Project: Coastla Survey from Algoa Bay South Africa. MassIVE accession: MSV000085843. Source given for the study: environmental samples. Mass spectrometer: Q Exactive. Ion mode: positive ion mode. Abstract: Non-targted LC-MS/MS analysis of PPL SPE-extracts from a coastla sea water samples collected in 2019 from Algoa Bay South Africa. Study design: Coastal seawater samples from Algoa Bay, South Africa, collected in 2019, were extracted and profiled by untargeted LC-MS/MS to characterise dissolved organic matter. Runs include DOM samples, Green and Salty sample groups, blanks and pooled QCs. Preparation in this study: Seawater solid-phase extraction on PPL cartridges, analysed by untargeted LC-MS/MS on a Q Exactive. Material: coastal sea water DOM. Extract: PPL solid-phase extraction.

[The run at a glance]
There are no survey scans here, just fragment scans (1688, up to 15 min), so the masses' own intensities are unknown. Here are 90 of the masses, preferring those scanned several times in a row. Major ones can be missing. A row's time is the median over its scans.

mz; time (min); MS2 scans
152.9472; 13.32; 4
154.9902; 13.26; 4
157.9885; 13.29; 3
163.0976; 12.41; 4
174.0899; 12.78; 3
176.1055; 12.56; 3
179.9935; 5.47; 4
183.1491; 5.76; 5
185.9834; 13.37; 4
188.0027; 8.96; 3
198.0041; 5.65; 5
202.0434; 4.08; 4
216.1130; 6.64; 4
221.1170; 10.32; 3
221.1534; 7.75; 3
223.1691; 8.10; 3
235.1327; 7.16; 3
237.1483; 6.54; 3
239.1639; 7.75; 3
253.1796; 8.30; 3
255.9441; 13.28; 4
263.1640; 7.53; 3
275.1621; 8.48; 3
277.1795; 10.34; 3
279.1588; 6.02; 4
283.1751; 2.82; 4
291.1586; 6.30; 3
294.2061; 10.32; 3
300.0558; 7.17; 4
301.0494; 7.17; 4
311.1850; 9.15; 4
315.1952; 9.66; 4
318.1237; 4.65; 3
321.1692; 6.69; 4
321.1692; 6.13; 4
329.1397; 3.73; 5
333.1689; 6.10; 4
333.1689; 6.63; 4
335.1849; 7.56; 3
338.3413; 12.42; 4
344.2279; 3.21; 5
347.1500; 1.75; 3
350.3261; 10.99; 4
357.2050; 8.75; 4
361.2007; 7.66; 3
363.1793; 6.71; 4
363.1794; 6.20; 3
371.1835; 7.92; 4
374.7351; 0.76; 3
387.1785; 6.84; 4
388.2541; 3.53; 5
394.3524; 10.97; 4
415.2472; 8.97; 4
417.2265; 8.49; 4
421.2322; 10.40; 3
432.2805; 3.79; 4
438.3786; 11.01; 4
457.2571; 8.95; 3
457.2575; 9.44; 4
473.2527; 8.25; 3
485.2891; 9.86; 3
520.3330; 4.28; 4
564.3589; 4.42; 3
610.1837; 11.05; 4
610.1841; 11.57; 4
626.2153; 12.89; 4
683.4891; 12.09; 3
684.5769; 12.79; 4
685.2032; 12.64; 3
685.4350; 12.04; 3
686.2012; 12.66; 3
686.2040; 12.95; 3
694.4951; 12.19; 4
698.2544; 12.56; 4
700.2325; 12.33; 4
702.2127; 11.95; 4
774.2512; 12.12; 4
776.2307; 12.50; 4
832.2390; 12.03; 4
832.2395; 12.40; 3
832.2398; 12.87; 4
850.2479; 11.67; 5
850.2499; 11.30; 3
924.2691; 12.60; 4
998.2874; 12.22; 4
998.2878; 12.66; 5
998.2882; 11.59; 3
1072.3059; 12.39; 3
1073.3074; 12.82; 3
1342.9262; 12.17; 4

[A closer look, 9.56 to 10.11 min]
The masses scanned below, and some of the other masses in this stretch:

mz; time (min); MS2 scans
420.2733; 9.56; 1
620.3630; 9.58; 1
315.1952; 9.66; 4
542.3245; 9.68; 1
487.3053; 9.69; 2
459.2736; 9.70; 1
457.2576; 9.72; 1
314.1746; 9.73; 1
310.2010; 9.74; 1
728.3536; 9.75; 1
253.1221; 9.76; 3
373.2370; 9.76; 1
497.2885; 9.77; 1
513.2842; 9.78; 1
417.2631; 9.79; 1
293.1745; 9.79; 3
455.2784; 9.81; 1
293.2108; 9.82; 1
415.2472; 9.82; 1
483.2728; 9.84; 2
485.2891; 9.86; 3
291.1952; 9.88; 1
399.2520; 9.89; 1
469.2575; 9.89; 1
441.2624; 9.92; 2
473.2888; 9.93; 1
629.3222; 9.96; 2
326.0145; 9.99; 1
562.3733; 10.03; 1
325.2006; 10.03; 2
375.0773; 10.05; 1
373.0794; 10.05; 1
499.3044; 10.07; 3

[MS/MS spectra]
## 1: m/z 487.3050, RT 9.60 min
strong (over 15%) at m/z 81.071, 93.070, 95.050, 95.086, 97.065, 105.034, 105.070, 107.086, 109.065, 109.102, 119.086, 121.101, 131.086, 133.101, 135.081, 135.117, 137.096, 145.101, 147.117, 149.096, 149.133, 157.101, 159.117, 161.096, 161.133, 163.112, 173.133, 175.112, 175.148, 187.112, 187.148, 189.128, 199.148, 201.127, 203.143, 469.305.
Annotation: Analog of Alisol C monoacetate (CC(=O)OC(CC(C)C1=C2CC(O)C3C4(C)CCC(=O)C(C)(C)C4CCC3(C)C2(C)CC1=O)C1OC1(C)C); mass difference -42.0470, -C3H6. So [M+H]+ of C29H42O6. The scaffold is a hypothesis.
Peaks:
  81.071: C6H9+
  93.070: C7H9+
  95.050: C6H7O+
  95.086: C7H11+
  105.034: C7H5O+
  105.070: C8H9+
  107.086: C8H11+
  109.065: C7H9O+
  109.102: C8H13+
  119.086: C9H11+
  121.101: C9H13+
  131.086: C10H11+
  135.117: C10H15+
  137.096: C9H13O+
  147.117: C11H15+
  149.096: C10H13O+
  149.133: C11H17+
  157.101: C12H13+
  159.117: C12H15+
  161.096: C11H13O+
  161.133: C12H17+
  163.112: C11H15O+
  173.133: C13H17+
  175.112: C12H15O+
  187.112: C13H15O+
  187.148: C14H19+
  199.148: C15H19+
  201.127: C14H17O+

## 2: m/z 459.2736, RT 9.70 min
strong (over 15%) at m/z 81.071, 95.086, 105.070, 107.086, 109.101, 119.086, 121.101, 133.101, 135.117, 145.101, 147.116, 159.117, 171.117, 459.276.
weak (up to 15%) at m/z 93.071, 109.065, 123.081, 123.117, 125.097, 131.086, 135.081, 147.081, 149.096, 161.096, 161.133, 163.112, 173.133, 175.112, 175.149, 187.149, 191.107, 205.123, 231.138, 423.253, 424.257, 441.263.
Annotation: Composition C27H39O6+; not identified further.
Peaks:
  81.071: C6H9+
  93.071: C7H9+
  95.086: C7H11+
  105.070: C8H9+
  107.086: C8H11+
  109.065: C7H9O+
  109.101: C8H13+
  119.086: C9H11+
  121.101: C9H13+
  123.081: C8H11O+
  123.117: C9H15+
  125.097: C8H13O+
  131.086: C10H11+
  135.117: C10H15+
  147.081: C10H11O+
  147.116: C11H15+
  149.096: C10H13O+
  159.117: C12H15+
  161.096: C11H13O+
  161.133: C12H17+
  163.112: C11H15O+
  171.117: C13H15+
  173.133: C13H17+
  175.112: C12H15O+
  175.149: C13H19+
  187.149: C14H19+
  191.107: C12H15O2+
  205.123: C13H17O2+
  231.138: C15H19O2+
  423.253: C27H35O4+ (loss of 2 H2O)
  441.263: C27H37O5+ (loss of H2O)
  459.276: C27H39O6+ (precursor)

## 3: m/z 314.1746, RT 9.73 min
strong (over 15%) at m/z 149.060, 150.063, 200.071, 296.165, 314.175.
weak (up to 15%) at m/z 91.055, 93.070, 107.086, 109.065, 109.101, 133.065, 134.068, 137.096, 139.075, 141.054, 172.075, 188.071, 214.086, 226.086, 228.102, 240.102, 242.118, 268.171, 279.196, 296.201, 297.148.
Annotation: Composition C19H24NO3+; not identified further.
Peaks:
  149.060: C9H9O2+
  200.071: C12H10NO2+
  214.086: C13H12NO2+
  226.086: C14H12NO2+ (loss of C5H12O)
  228.102: C14H14NO2+ (loss of C5H10O)
  240.102: C15H14NO2+ (loss of C4H10O)
  296.165: C19H22NO2+ (loss of H2O)
  314.175: C19H24NO3+ (precursor)

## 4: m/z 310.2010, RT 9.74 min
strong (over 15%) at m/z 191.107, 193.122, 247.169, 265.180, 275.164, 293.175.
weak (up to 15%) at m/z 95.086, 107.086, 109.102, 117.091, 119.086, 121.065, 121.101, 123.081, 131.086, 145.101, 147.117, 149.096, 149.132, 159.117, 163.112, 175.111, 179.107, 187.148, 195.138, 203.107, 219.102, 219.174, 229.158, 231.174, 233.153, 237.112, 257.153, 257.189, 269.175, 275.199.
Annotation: Likely formula C17H24O4 ([M+NH4]+, ion C17H28NO4+).
Peaks:
  121.101: C9H13+
  131.086: C10H11+
  149.096: C10H13O+
  163.112: C11H15O+
  179.107: C11H15O2+
  191.107: C12H15O2+
  193.122: C12H17O2+
  195.138: C12H19O2+
  219.174: C15H23O+ (loss of C2H5NO3)
  247.169: C16H23O2+ (loss of CH5NO2)
  265.180: C16H25O3+ (loss of CH3NO)
  275.164: C17H23O3+ (loss of H2O + NH3)
  293.175: C17H25O4+ (loss of NH3)

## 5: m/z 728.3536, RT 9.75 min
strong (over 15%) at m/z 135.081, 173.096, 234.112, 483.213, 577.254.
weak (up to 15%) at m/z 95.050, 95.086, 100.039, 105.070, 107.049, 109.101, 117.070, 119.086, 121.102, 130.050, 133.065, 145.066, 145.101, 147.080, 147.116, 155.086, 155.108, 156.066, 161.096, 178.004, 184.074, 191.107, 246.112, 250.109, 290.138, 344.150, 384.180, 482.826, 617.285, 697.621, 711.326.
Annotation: Likely formula C41H46N2O9 ([M+NH4]+, ion C41H50N3O9+). Class: Benzene and substituted derivatives.
Peaks:
  107.049: C7H7O+
  161.096: C11H13O+
  173.096: C12H13O+
  234.112: C13H16NO3+
  250.109: C13H16NO4+
  384.180: C22H26NO5+
  483.213: C26H31N2O7+
  577.254: C32H37N2O8+

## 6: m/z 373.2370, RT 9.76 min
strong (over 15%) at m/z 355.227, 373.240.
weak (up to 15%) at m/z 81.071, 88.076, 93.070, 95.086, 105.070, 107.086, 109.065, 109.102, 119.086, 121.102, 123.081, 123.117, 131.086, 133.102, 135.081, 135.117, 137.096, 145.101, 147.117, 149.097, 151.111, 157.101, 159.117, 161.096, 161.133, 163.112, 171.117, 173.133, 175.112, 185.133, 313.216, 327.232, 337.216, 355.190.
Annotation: Composition C23H33O4+; not identified further.
Peaks:
  81.071: C6H9+
  93.070: C7H9+
  95.086: C7H11+
  105.070: C8H9+
  107.086: C8H11+
  109.065: C7H9O+
  109.102: C8H13+
  119.086: C9H11+
  121.102: C9H13+
  123.081: C8H11O+
  123.117: C9H15+
  131.086: C10H11+
  135.117: C10H15+
  137.096: C9H13O+
  147.117: C11H15+
  149.097: C10H13O+
  151.111: C10H15O+
  157.101: C12H13+
  159.117: C12H15+
  161.096: C11H13O+
  161.133: C12H17+
  163.112: C11H15O+
  171.117: C13H15+
  173.133: C13H17+
  175.112: C12H15O+
  185.133: C14H17+
  327.232: C22H31O2+ (loss of CH2O2)
  337.216: C23H29O2+ (loss of 2 H2O)
  355.227: C23H31O3+ (loss of H2O)
  373.240: C23H33O4+ (precursor)
Chance of each structure for C23H32O4 [M+H]+:
  Prorenoate, CC12CCC(=O)C=C1C1CC1C1C2CCC2(C)C1CCC2(O)CCC(=O)O, p=44%
  other, p=56%

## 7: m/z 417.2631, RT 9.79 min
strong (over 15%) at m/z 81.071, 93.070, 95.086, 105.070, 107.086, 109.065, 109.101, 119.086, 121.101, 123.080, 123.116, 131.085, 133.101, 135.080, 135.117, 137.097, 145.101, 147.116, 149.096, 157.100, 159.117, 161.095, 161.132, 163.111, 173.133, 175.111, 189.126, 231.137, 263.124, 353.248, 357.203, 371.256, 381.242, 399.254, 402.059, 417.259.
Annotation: Composition C25H37O5+; not identified further.
Peaks:
  81.071: C6H9+
  93.070: C7H9+
  95.086: C7H11+
  105.070: C8H9+
  107.086: C8H11+
  109.065: C7H9O+
  109.101: C8H13+
  119.086: C9H11+
  121.101: C9H13+
  123.080: C8H11O+
  123.116: C9H15+
  131.085: C10H11+
  135.117: C10H15+
  137.097: C9H13O+
  149.096: C10H13O+
  159.117: C12H15+
  173.133: C13H17+
  353.248: C24H33O2+ (loss of CH2O2 + H2O)
  381.242: C25H33O3+ (loss of 2 H2O)
  399.254: C25H35O4+ (loss of H2O)

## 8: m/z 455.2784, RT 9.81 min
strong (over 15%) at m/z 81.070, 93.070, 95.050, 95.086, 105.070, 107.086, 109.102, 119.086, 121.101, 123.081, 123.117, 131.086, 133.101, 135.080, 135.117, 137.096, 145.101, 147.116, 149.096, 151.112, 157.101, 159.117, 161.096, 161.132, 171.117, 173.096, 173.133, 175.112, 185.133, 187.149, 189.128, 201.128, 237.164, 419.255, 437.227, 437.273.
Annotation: Tentative composition C28H39O5+.
Peaks:
  81.070: C6H9+
  93.070: C7H9+
  95.050: C6H7O+
  95.086: C7H11+
  105.070: C8H9+
  107.086: C8H11+
  109.102: C8H13+
  119.086: C9H11+
  121.101: C9H13+
  123.081: C8H11O+
  123.117: C9H15+
  131.086: C10H11+
  135.117: C10H15+
  137.096: C9H13O+
  147.116: C11H15+
  149.096: C10H13O+
  151.112: C10H15O+
  157.101: C12H13+
  159.117: C12H15+
  161.096: C11H13O+
  161.132: C12H17+
  171.117: C13H15+
  173.096: C12H13O+
  173.133: C13H17+
  175.112: C12H15O+
  185.133: C14H17+
  187.149: C14H19+
  189.128: C13H17O+
  201.128: C14H17O+
  237.164: C18H21+

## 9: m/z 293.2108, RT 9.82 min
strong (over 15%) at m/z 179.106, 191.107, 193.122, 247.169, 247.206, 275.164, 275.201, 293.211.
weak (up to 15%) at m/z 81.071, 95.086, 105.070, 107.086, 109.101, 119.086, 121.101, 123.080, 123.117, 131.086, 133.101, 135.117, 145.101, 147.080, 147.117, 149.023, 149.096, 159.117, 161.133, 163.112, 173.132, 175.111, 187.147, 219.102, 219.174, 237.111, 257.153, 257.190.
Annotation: Composition C18H29O3+; not identified further.
Peaks:
  81.071: C6H9+
  95.086: C7H11+
  105.070: C8H9+
  107.086: C8H11+
  109.101: C8H13+
  119.086: C9H11+
  121.101: C9H13+
  123.080: C8H11O+
  123.117: C9H15+
  131.086: C10H11+
  135.117: C10H15+
  147.080: C10H11O+
  147.117: C11H15+
  149.096: C10H13O+
  159.117: C12H15+
  161.133: C12H17+
  163.112: C11H15O+
  173.132: C13H17+
  175.111: C12H15O+
  179.106: C11H15O2+
  191.107: C12H15O2+
  193.122: C12H17O2+
  219.174: C15H23O+ (loss of C3H6O2)
  247.169: C16H23O2+ (loss of C2H6O)
  247.206: C17H27O+ (loss of CH2O2)
  257.190: C18H25O+ (loss of 2 H2O)
  275.201: C18H27O2+ (loss of H2O)
  293.211: C18H29O3+ (precursor)
Chance of each structure for C18H28O3 [M+H]+:
  8-[3-oxo-2-[(E)-pent-2-enyl]cyclopenten-1-yl]octanoic acid, CCC=CCC1=C(CCCCCCCC(=O)O)CCC1=O, p=6%
  other, p=94%

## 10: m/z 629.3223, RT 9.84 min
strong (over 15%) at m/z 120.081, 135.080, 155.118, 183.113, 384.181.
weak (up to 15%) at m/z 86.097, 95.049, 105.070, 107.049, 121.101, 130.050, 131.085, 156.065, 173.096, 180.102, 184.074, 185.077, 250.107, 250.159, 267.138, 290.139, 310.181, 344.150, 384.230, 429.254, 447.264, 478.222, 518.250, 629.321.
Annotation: Small ions: 120.081 C8H10N+, 107.049 C7H7O+. Tentative formulas, best first: C37H45N2O7+, score 0.09.

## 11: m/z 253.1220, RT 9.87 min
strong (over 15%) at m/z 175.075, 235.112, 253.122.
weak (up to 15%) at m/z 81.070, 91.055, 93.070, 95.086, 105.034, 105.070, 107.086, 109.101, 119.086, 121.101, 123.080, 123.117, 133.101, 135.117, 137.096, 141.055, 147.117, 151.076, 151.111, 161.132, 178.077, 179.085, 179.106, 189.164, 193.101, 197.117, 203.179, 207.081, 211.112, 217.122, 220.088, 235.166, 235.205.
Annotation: Likely formula C17H16O2 ([M+H]+, ion C17H17O2+).
Peaks:
  105.034: C7H5O+
  119.086: C9H11+
  175.075: C11H11O2+ (loss of C6H6)
  207.081: C15H11O+ (loss of C2H6O)
  235.112: C17H15O+ (loss of H2O)
  253.122: C17H17O2+ (precursor)

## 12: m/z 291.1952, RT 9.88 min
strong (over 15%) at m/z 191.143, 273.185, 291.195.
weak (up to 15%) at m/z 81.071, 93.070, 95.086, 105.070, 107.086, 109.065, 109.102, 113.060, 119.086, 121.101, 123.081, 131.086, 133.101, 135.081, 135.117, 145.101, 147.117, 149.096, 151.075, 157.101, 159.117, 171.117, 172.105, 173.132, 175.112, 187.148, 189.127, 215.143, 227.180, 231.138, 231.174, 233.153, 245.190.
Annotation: Composition C18H27O3+; not identified further.
Peaks:
  81.071: C6H9+
  93.070: C7H9+
  95.086: C7H11+
  105.070: C8H9+
  107.086: C8H11+
  109.065: C7H9O+
  109.102: C8H13+
  113.060: C6H9O2+
  119.086: C9H11+
  121.101: C9H13+
  123.081: C8H11O+
  131.086: C10H11+
  135.117: C10H15+
  147.117: C11H15+
  149.096: C10H13O+
  151.075: C9H11O2+
  157.101: C12H13+
  159.117: C12H15+
  171.117: C13H15+
  173.132: C13H17+
  175.112: C12H15O+
  187.148: C14H19+
  189.127: C13H17O+
  191.143: C13H19O+
  215.143: C15H19O+ (loss of C3H8O2)
  227.180: C17H23+ (loss of CH2O2 + H2O)
  231.138: C15H19O2+ (loss of C3H8O)
  231.174: C16H23O+ (loss of C2H4O2)
  245.190: C17H25O+ (loss of CH2O2)
  273.185: C18H25O2+ (loss of H2O)
  291.195: C18H27O3+ (precursor)

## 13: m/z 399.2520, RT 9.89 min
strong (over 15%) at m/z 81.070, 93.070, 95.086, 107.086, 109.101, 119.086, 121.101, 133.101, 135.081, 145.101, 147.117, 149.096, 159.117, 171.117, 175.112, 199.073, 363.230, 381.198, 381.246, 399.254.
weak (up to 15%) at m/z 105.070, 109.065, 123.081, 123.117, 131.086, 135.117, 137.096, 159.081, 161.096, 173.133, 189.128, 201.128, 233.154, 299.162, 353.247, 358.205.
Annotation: Composition C25H35O4+; not identified further.
Peaks:
  81.070: C6H9+
  93.070: C7H9+
  95.086: C7H11+
  105.070: C8H9+
  107.086: C8H11+
  109.065: C7H9O+
  109.101: C8H13+
  119.086: C9H11+
  121.101: C9H13+
  123.081: C8H11O+
  123.117: C9H15+
  131.086: C10H11+
  135.117: C10H15+
  137.096: C9H13O+
  147.117: C11H15+
  149.096: C10H13O+
  159.081: C11H11O+
  159.117: C12H15+
  161.096: C11H13O+
  171.117: C13H15+
  173.133: C13H17+
  175.112: C12H15O+
  189.128: C13H17O+
  201.128: C14H17O+
  233.154: C15H21O2+
  353.247: C24H33O2+ (loss of CH2O2)
  399.254: C25H35O4+ (precursor)

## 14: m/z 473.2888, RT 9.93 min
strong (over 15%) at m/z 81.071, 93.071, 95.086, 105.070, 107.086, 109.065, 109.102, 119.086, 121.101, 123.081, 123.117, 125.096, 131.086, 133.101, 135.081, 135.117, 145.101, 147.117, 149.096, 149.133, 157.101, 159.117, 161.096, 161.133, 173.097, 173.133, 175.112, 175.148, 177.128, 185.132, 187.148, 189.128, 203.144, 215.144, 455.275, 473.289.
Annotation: Composition C28H41O6+; not identified further. Another ion of the same compound would help confirm this.
Peaks:
  81.071: C6H9+
  93.071: C7H9+
  95.086: C7H11+
  105.070: C8H9+
  107.086: C8H11+
  109.065: C7H9O+
  109.102: C8H13+
  119.086: C9H11+
  121.101: C9H13+
  123.081: C8H11O+
  123.117: C9H15+
  125.096: C8H13O+
  131.086: C10H11+
  135.117: C10H15+
  147.117: C11H15+
  149.096: C10H13O+
  149.133: C11H17+
  157.101: C12H13+
  159.117: C12H15+
  161.096: C11H13O+
  161.133: C12H17+
  173.097: C12H13O+
  173.133: C13H17+
  175.112: C12H15O+
  175.148: C13H19+
  177.128: C12H17O+
  185.132: C14H17+
  189.128: C13H17O+
  203.144: C14H19O+
  215.144: C15H19O+
  473.289: C28H41O6+ (precursor)

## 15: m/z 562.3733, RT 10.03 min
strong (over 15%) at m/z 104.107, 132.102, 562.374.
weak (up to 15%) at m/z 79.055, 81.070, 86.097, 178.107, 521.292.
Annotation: Tentatively LDGCC 22:6, CCC=CCC=CCC=CCC=CCC=CCC=CCCC(=O)OCC(O)COC(OCC[N+](C)(C)C)C(=O)[O-] or a related isomer (C32H51NO7, [M+H]+). Class: Glycerolipids.
Peaks:
  86.097: C5H12N+
  104.107: C5H14NO+
  132.102: C6H14NO2+
  178.107: C7H16NO4+
  562.374: C32H52NO7+ (precursor)

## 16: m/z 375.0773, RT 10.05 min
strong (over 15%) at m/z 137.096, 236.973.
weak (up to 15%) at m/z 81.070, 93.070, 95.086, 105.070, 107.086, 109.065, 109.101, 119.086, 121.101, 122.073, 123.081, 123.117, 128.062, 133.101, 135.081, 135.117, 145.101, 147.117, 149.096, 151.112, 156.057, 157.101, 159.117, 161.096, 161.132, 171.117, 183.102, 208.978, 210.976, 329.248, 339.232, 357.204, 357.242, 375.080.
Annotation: Small ions: 137.096 C9H13O+, 109.101 C8H13+, 95.086 C7H11+. Tentative formulas, best first: C18H17Cl2N4O+, score 0.12.

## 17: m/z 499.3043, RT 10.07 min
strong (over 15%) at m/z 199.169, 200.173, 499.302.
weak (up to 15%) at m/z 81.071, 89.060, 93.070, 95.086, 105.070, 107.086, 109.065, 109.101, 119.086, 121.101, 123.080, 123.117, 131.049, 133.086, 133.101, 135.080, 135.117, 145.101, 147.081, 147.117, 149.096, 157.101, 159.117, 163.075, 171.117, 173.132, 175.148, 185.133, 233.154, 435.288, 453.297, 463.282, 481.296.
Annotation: Likely formula C30H42O6 ([M+H]+, ion C30H43O6+).
Peaks:
  81.071: C6H9+
  95.086: C7H11+
  107.086: C8H11+
  199.169: C12H23O2+
  481.296: C30H41O5+ (loss of H2O)
  499.302: C30H43O6+ (precursor)

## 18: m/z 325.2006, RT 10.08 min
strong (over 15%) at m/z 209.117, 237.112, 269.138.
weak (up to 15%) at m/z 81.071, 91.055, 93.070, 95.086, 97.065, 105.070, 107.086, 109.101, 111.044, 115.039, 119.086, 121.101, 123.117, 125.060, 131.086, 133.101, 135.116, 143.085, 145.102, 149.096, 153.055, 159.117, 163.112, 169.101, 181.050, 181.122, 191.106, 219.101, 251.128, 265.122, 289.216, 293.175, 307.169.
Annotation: Likely formula C18H28O5 ([M+H]+, ion C18H29O5+).
Peaks:
  95.086: C7H11+
  111.044: C6H7O2+
  153.055: C8H9O3+
  181.050: C9H9O4+
  191.106: C12H15O2+
  209.117: C12H17O3+
  237.112: C13H17O4+ (loss of C5H12O)
  293.175: C17H25O4+ (loss of CH4O)

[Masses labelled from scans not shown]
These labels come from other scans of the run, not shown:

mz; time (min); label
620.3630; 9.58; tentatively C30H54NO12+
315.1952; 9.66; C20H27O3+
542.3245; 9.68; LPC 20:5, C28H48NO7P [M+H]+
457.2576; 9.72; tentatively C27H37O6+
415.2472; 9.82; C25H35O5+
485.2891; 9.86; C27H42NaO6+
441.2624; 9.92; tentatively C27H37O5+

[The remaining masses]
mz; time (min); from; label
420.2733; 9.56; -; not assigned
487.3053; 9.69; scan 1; probably C29H42O6 [M+H]+
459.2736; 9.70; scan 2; C27H39O6+
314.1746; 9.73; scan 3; C19H24NO3+
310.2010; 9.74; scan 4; probably C17H24O4 [M+NH4]+
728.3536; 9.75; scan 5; probably C41H46N2O9 [M+NH4]+
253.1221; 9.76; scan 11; probably C17H16O2 [M+H]+
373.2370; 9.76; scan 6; C23H33O4+
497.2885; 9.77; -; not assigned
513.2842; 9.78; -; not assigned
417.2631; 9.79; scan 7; C25H37O5+
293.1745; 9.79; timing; probably [M+H]+ of the molecule that gives 310.2010 (C17H24O4)
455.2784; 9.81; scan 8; tentatively C28H39O5+
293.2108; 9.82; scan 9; C18H29O3+
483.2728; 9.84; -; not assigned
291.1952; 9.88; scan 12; C18H27O3+
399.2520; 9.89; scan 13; C25H35O4+
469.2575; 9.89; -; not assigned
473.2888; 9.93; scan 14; probably C28H41O6+
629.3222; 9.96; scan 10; not assigned
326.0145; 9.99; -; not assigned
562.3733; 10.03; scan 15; tentatively LDGCC 22:6 or an isomer, C32H51NO7 [M+H]+
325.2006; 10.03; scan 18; probably C18H28O5 [M+H]+
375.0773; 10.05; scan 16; not assigned
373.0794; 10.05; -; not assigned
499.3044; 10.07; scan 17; probably C30H42O6 [M+H]+

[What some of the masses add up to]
- At 9.74 min, 2 masses probably come from one molecule, C17H24O4: 310.2010 [M+NH4]+ and 293.1745 [M+H]+.